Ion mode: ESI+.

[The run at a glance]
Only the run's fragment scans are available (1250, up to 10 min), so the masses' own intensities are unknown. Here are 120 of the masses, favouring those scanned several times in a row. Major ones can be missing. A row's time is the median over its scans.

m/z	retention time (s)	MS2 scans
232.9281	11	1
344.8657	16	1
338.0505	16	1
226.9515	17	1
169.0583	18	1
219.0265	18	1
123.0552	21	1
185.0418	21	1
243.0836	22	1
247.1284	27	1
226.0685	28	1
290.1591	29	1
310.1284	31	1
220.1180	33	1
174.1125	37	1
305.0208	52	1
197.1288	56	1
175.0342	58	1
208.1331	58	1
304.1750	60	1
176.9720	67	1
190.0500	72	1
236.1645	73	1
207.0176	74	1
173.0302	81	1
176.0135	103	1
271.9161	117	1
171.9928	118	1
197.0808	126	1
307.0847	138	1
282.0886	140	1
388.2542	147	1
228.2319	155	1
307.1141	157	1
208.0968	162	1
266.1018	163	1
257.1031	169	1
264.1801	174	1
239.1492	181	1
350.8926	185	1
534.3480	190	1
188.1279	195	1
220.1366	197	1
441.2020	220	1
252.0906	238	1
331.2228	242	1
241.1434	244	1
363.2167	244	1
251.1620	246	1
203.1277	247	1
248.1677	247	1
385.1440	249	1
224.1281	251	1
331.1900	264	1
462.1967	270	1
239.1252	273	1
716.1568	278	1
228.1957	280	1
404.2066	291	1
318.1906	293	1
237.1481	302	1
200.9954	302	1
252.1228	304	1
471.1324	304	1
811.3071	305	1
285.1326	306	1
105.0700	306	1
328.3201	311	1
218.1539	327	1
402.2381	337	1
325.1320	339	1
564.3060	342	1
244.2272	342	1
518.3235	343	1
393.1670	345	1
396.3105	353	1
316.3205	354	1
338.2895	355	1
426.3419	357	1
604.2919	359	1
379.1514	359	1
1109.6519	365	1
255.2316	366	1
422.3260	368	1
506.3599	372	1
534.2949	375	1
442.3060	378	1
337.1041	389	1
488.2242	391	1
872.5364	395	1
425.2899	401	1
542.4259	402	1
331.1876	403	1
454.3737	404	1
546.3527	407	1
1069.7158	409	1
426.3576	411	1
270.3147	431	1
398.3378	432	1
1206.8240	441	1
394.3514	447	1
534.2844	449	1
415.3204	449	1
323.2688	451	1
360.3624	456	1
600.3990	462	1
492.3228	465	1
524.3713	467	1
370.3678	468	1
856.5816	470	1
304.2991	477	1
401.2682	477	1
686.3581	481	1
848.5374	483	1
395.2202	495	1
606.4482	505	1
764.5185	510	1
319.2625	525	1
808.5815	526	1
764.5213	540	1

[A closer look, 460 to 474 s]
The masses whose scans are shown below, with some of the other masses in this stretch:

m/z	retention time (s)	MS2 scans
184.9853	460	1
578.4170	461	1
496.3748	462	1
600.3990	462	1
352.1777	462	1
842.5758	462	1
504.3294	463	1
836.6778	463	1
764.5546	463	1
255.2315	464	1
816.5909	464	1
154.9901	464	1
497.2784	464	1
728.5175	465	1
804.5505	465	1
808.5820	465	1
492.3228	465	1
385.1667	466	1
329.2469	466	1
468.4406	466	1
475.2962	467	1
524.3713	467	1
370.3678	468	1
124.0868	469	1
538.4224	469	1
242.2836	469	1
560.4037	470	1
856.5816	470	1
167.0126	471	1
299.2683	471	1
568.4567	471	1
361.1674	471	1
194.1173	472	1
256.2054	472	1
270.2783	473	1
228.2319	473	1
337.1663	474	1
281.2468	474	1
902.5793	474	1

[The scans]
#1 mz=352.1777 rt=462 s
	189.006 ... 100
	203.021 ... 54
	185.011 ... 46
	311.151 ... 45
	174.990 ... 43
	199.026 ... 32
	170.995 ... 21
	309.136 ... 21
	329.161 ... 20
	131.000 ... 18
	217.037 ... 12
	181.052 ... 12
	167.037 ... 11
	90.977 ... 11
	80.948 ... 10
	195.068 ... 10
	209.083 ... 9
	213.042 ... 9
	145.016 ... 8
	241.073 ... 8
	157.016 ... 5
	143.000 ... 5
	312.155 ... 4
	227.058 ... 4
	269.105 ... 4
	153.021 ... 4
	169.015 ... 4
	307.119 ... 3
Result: Likely metal adduct ion.

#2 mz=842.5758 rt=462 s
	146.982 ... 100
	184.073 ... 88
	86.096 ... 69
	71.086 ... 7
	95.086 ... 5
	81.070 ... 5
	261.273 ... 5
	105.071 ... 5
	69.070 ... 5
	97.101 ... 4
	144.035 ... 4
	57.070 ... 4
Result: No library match. No confident formula. By mass alone: 95.086 C7H11+, 86.096 C5H12N+, 81.070 C6H9+, 71.086 C5H11+.

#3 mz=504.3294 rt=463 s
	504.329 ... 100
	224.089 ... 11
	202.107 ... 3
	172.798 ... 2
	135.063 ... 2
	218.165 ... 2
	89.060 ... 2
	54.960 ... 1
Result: Likely formula C27H47NO6 ([M+Na]+, ion C27H47NNaO6+). A better scan would help confirm this.
Fragment ions: 202.107: C9H16NO4+; 224.089: C9H15NNaO4+; 504.329: precursor

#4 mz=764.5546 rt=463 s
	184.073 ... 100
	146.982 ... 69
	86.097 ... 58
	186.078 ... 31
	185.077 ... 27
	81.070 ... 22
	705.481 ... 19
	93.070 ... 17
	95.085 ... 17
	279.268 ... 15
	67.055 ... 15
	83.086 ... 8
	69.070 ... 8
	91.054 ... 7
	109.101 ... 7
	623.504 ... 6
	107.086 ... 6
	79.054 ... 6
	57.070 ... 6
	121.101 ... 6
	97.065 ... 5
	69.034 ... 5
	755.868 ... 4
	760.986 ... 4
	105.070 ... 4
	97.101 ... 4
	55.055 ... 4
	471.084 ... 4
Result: Tentative composition C42H80NNaO7P+. Class: Glycerophospholipids.
Fragment ions: 57.070: C4H9+; 67.055: C5H7+; 69.034: C4H5O+; 69.070: C5H9+; 79.054: C6H7+; 81.070: C6H9+; 83.086: C6H11+; 86.097: C5H12N+; 91.054: C7H7+; 93.070: C7H9+; 95.085: C7H11+; 97.065: C6H9O+; 97.101: C7H13+; 105.070: C8H9+; 107.086: C8H11+; 109.101: C8H13+; 121.101: C9H13+; 146.982: C2H5NaO4P+; 279.268: C19H35O+; 623.504: C41H67O4+; 705.481: C39H71NaO7P+ (loss of C3H9N)

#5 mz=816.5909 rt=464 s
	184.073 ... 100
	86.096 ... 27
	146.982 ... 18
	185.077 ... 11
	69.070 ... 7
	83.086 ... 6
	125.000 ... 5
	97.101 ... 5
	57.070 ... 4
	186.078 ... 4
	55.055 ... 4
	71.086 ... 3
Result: Tentative composition C46H84NNaO7P+. Class: Glycerophospholipids.
Fragment ions: 57.070: C4H9+; 69.070: C5H9+; 83.086: C6H11+; 86.096: C5H12N+; 97.101: C7H13+; 146.982: C2H5NaO4P+

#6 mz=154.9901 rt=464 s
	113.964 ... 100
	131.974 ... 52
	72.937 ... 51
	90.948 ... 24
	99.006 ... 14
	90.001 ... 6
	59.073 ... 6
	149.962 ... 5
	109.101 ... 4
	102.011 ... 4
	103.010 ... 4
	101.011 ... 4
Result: Likely inorganic or metal-containing ion.

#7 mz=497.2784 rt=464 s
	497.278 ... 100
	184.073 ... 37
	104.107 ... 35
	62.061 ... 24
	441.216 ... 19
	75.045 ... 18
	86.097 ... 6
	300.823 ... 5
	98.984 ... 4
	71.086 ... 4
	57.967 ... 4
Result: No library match. No confident formula. Mass differences fit C4H8 to 441.216. By mass alone: 104.107 C5H14NO+, 86.097 C5H12N+, 75.045 C3H7O2+, 71.086 C5H11+, 62.061 C2H8NO+.

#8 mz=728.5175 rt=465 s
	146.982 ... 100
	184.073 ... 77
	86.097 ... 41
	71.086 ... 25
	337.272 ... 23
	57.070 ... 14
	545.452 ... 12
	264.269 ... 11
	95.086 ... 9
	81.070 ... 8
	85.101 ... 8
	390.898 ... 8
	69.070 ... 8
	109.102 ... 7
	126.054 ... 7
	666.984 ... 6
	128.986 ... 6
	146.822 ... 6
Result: Tentative composition C38H76NNaO8P+.
Fragment ions: 57.070: C4H9+; 69.070: C5H9+; 71.086: C5H11+; 81.070: C6H9+; 85.101: C6H13+; 86.097: C5H12N+; 95.086: C7H11+; 109.102: C8H13+; 126.054: C6H8NO2+; 146.982: C2H5NaO4P+; 264.269: C18H34N+; 337.272: C19H38NaO3+; 545.452: C33H62NaO4+

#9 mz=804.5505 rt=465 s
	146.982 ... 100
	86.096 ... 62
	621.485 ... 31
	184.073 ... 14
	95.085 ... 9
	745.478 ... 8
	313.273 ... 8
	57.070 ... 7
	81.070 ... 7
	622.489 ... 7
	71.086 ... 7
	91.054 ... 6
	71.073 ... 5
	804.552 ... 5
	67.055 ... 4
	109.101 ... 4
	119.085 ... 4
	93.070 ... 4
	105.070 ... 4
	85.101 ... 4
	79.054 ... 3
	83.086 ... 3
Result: Tentatively the lipid PC 36:4 (C44H80NO8P, [M+Na]+).
Fragment ions: 57.070: C4H9+; 67.055: C5H7+; 71.086: C5H11+; 81.070: C6H9+; 86.096: C5H12N+; 91.054: C7H7+; 95.085: C7H11+; 109.101: C8H13+; 146.982: C2H5NaO4P+; 313.273: C19H37O3+; 745.478: C41H71NaO8P+ (loss of C3H9N); 804.552: precursor

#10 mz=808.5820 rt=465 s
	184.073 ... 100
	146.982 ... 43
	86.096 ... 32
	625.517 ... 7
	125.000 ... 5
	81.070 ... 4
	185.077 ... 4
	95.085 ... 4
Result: Tentative composition C44H84NNaO8P+.
Fragment ions: 81.070: C6H9+; 86.096: C5H12N+; 95.085: C7H11+; 146.982: C2H5NaO4P+

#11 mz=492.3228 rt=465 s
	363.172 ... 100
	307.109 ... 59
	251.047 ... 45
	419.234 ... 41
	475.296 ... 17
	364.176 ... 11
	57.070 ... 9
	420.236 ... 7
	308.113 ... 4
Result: Tentatively bis(2,4-ditert-butylphenyl) hydrogen phosphate, CC(C)(C)c1ccc(OP(=O)(O)Oc2ccc(C(C)(C)C)cc2C(C)(C)C)c(C(C)(C)C)c1 (C28H43O4P, [M+NH4]+). Class: Organic phosphoric acids and derivatives.
Fragment ions: 57.070: C4H9+; 251.047: C12H12O4P+; 307.109: C16H20O4P+; 363.172: C20H28O4P+; 419.234: C24H36O4P+ (loss of C4H11N); 475.296: C28H44O4P+ (loss of NH3)
Ranked candidates for C28H43O4P [M+NH4]+: bis(2,4-ditert-butylphenyl) hydrogen phosphate, CC(C)(C)c1ccc(OP(=O)(O)Oc2ccc(C(C)(C)C)cc2C(C)(C)C)c(C(C)(C)C)c1: 0.64; bis(2,6-ditert-butylphenyl) hydrogen phosphate, CC(C)(C)c1cccc(C(C)(C)C)c1OP(=O)(O)Oc1c(C(C)(C)C)cccc1C(C)(C)C: 0.04; bis(3,5-ditert-butylphenyl) hydrogen phosphate, CC(C)(C)c1cc(OP(=O)(O)Oc2cc(C(C)(C)C)cc(C(C)(C)C)c2)cc(C(C)(C)C)c1: 0.03; something else: 0.29

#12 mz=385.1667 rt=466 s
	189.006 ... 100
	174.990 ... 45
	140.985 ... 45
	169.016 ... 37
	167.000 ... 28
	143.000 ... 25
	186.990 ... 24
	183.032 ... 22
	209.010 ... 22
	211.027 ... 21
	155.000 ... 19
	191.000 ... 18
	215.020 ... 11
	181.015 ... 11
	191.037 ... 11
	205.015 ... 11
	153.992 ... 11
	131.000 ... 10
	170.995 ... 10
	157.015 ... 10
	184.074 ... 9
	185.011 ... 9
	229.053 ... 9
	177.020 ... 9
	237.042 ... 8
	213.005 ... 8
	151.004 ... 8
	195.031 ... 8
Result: Likely nickel adduct ion: NiC14H35N2O4S+.

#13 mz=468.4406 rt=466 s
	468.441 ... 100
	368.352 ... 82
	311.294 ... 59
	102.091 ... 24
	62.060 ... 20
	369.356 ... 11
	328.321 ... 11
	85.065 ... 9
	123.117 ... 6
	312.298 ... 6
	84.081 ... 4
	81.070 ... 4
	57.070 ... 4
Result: [M+H]+ of C29H57NO3; probably CCCCCCCCCCCCCCCCCC(=O)OCCN1C(C)(C)CC(O)CC1(C)C or a near isomer. Class: Fatty Acyls.
Fragment ions: 57.070: C4H9+; 62.060: C2H8NO+; 81.070: C6H9+; 84.081: C5H10N+; 85.065: C5H9O+; 102.091: C5H12NO+; 123.117: C9H15+; 311.294: C20H39O2+; 328.321: C20H42NO2+; 368.352: C23H46NO2+; 468.441: precursor

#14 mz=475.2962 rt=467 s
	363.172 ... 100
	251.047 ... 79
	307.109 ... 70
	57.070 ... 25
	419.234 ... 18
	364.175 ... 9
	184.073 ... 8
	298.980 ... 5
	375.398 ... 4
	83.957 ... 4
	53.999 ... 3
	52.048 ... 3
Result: Appears at about the same time as scan 11, and the two masses fit one molecule, C28H43O4P, as [M+NH4]+ there and [M+H]+ here. Tentatively bis(2,4-ditert-butylphenyl) hydrogen phosphate, CC(C)(C)c1ccc(OP(=O)(O)Oc2ccc(C(C)(C)C)cc2C(C)(C)C)c(C(C)(C)C)c1 (C28H43O4P, [M+H]+). Class: Organic phosphoric acids and derivatives.
Fragment ions: 57.070: C4H9+; 251.047: C12H12O4P+; 307.109: C16H20O4P+; 363.172: C20H28O4P+; 419.234: C24H36O4P+ (loss of C4H8)
Ranked candidates for C28H43O4P [M+H]+: bis(2,4-ditert-butylphenyl) hydrogen phosphate, CC(C)(C)c1ccc(OP(=O)(O)Oc2ccc(C(C)(C)C)cc2C(C)(C)C)c(C(C)(C)C)c1: 0.58; something else: 0.42

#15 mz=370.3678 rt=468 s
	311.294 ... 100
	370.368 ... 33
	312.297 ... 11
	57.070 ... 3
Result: [M]+ of C23H48NO2; probably Choline stearate, CCCCCCCCCCCCCCCCCC(=O)OCC[N+](C)(C)C or a near isomer. Class: Organonitrogen compounds.
Fragment ions: 311.294: C20H39O2+ (loss of C3H9N); 370.368: precursor

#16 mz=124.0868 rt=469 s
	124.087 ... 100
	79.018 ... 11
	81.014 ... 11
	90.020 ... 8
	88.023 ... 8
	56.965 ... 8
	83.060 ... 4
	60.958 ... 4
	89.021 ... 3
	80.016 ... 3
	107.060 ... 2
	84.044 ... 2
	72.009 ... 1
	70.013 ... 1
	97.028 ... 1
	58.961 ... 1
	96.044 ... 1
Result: Tentative composition C6H10N3+.

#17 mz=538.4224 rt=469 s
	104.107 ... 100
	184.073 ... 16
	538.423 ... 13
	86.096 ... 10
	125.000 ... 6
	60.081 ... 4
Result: Likely formula C28H60NO6P ([M+H]+, ion C28H61NO6P+). Class: Glycerophospholipids.
Fragment ions: 86.096: C5H12N+; 104.107: C5H14NO+; 125.000: C2H6O4P+; 184.073: C5H15NO4P+; 538.423: precursor

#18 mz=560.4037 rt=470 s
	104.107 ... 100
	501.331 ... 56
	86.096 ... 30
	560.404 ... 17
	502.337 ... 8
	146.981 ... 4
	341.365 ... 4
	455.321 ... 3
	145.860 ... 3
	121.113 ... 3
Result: Appears at about the same time as scan 17, and the two masses fit one molecule, C28H60NO6P, as [M+H]+ there and [M+Na]+ here. Probably LPC O-20:0, C28H60NO6P, as [M+Na]+.
Fragment ions: 86.096: C5H12N+; 104.107: C5H14NO+; 146.981: C2H5NaO4P+; 501.331: C25H51NaO6P+ (loss of C3H9N); 560.404: precursor

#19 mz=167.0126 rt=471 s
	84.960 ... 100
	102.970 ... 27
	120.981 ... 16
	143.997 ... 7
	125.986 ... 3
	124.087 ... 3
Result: Likely inorganic or metal-containing ion.

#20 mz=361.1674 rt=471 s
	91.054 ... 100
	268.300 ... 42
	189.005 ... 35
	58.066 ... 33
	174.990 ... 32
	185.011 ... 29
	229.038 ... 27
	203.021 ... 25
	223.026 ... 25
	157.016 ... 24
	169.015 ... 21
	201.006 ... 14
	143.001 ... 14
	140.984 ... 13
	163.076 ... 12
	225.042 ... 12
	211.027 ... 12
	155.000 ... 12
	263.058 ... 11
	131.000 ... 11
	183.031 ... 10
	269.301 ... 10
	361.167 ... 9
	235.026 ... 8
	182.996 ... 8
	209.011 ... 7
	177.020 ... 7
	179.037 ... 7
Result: Likely metal adduct ion. A better scan would help confirm this.

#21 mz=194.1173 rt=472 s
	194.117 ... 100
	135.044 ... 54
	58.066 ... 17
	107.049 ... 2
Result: Tentatively (4-carboxyphenyl)methyl-trimethylazanium, C[N+](C)(C)Cc1ccc(C(=O)O)cc1 (C11H16NO2, [M]+).
Fragment ions: 58.066: C3H8N+; 107.049: C7H7O+ (loss of C4H9NO); 135.044: C8H7O2+ (loss of C3H9N); 194.117: precursor
Ranked candidates for C11H16NO2 [M]+: (4-carboxyphenyl)methyl-trimethylazanium, C[N+](C)(C)Cc1ccc(C(=O)O)cc1: 0.58; (3-carboxyphenyl)methyl-trimethylazanium, C[N+](C)(C)Cc1cccc(C(=O)O)c1: 0.06; something else: 0.36

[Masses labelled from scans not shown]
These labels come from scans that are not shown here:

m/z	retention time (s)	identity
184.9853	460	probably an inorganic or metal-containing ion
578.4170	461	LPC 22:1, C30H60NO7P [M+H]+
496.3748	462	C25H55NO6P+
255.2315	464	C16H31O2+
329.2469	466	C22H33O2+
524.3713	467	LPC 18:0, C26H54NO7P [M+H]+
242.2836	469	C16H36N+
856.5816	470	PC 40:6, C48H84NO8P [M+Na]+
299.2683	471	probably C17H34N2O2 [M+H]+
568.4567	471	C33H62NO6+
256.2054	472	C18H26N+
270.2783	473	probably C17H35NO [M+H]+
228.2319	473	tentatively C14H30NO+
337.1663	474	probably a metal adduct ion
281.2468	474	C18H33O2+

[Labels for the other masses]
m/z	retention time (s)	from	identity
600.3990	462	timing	probably [M+Na]+ of the molecule that gives 578.4170 (LPC 22:1)
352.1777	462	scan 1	probably a metal adduct ion
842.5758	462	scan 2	unlabelled
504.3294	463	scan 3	probably C27H47NO6 [M+Na]+
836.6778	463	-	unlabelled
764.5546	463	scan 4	tentatively C42H80NNaO7P+
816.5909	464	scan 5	tentatively C46H84NNaO7P+
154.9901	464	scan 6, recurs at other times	probably an inorganic or metal-containing ion (perhaps background, or a peak's tail)
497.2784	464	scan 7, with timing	probably [M+Na]+ of the molecule that gives 475.2962 (C28H43O4P), usually a lab contaminant
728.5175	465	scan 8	tentatively C38H76NNaO8P+
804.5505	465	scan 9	tentatively PC 36:4, C44H80NO8P [M+Na]+
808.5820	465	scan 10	tentatively C44H84NNaO8P+
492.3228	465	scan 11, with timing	probably [M+NH4]+ of the molecule that gives 475.2962 (C28H43O4P), usually a lab contaminant
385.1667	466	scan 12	probably a nickel adduct ion
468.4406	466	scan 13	likely CCCCCCCCCCCCCCCCCC(=O)OCCN1C(C)(C)CC(O)CC1(C)C or an isomer, C29H57NO3 [M+H]+, usually a lab contaminant
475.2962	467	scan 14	tentatively bis(2,4-ditert-butylphenyl) hydrogen phosphate, C28H43O4P [M+H]+, usually a lab contaminant
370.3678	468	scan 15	likely Choline stearate or an isomer, C23H48NO2 [M]+
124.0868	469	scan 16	tentatively C6H10N3+
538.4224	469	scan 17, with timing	probably [M+H]+ of the molecule that gives 560.4037 (likely LPC O-20:0)
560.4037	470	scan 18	likely LPC O-20:0, C28H60NO6P [M+Na]+
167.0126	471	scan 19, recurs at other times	probably an inorganic or metal-containing ion (perhaps background, or a peak's tail)
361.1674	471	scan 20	probably a metal adduct ion
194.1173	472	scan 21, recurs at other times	tentatively (4-carboxyphenyl)methyl-trimethylazanium, C11H16NO2 [M]+, usually a lab contaminant (perhaps background, or a peak's tail)
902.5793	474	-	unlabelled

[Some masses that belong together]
- At 461 s, 2 masses probably come from one molecule, LPC 22:1 (C30H60NO7P): 578.4170 [M+H]+ and 600.3990 [M+Na]+.
- At 467 s, 3 masses probably come from one molecule, tentatively bis(2,4-ditert-butylphenyl) hydrogen phosphate (C28H43O4P), usually a lab contaminant: 475.2962 [M+H]+, 497.2784 [M+Na]+ and 492.3228 [M+NH4]+.
- At 470 s, 2 masses probably come from one molecule, likely LPC O-20:0 (C28H60NO6P): 560.4037 [M+Na]+ and 538.4224 [M+H]+.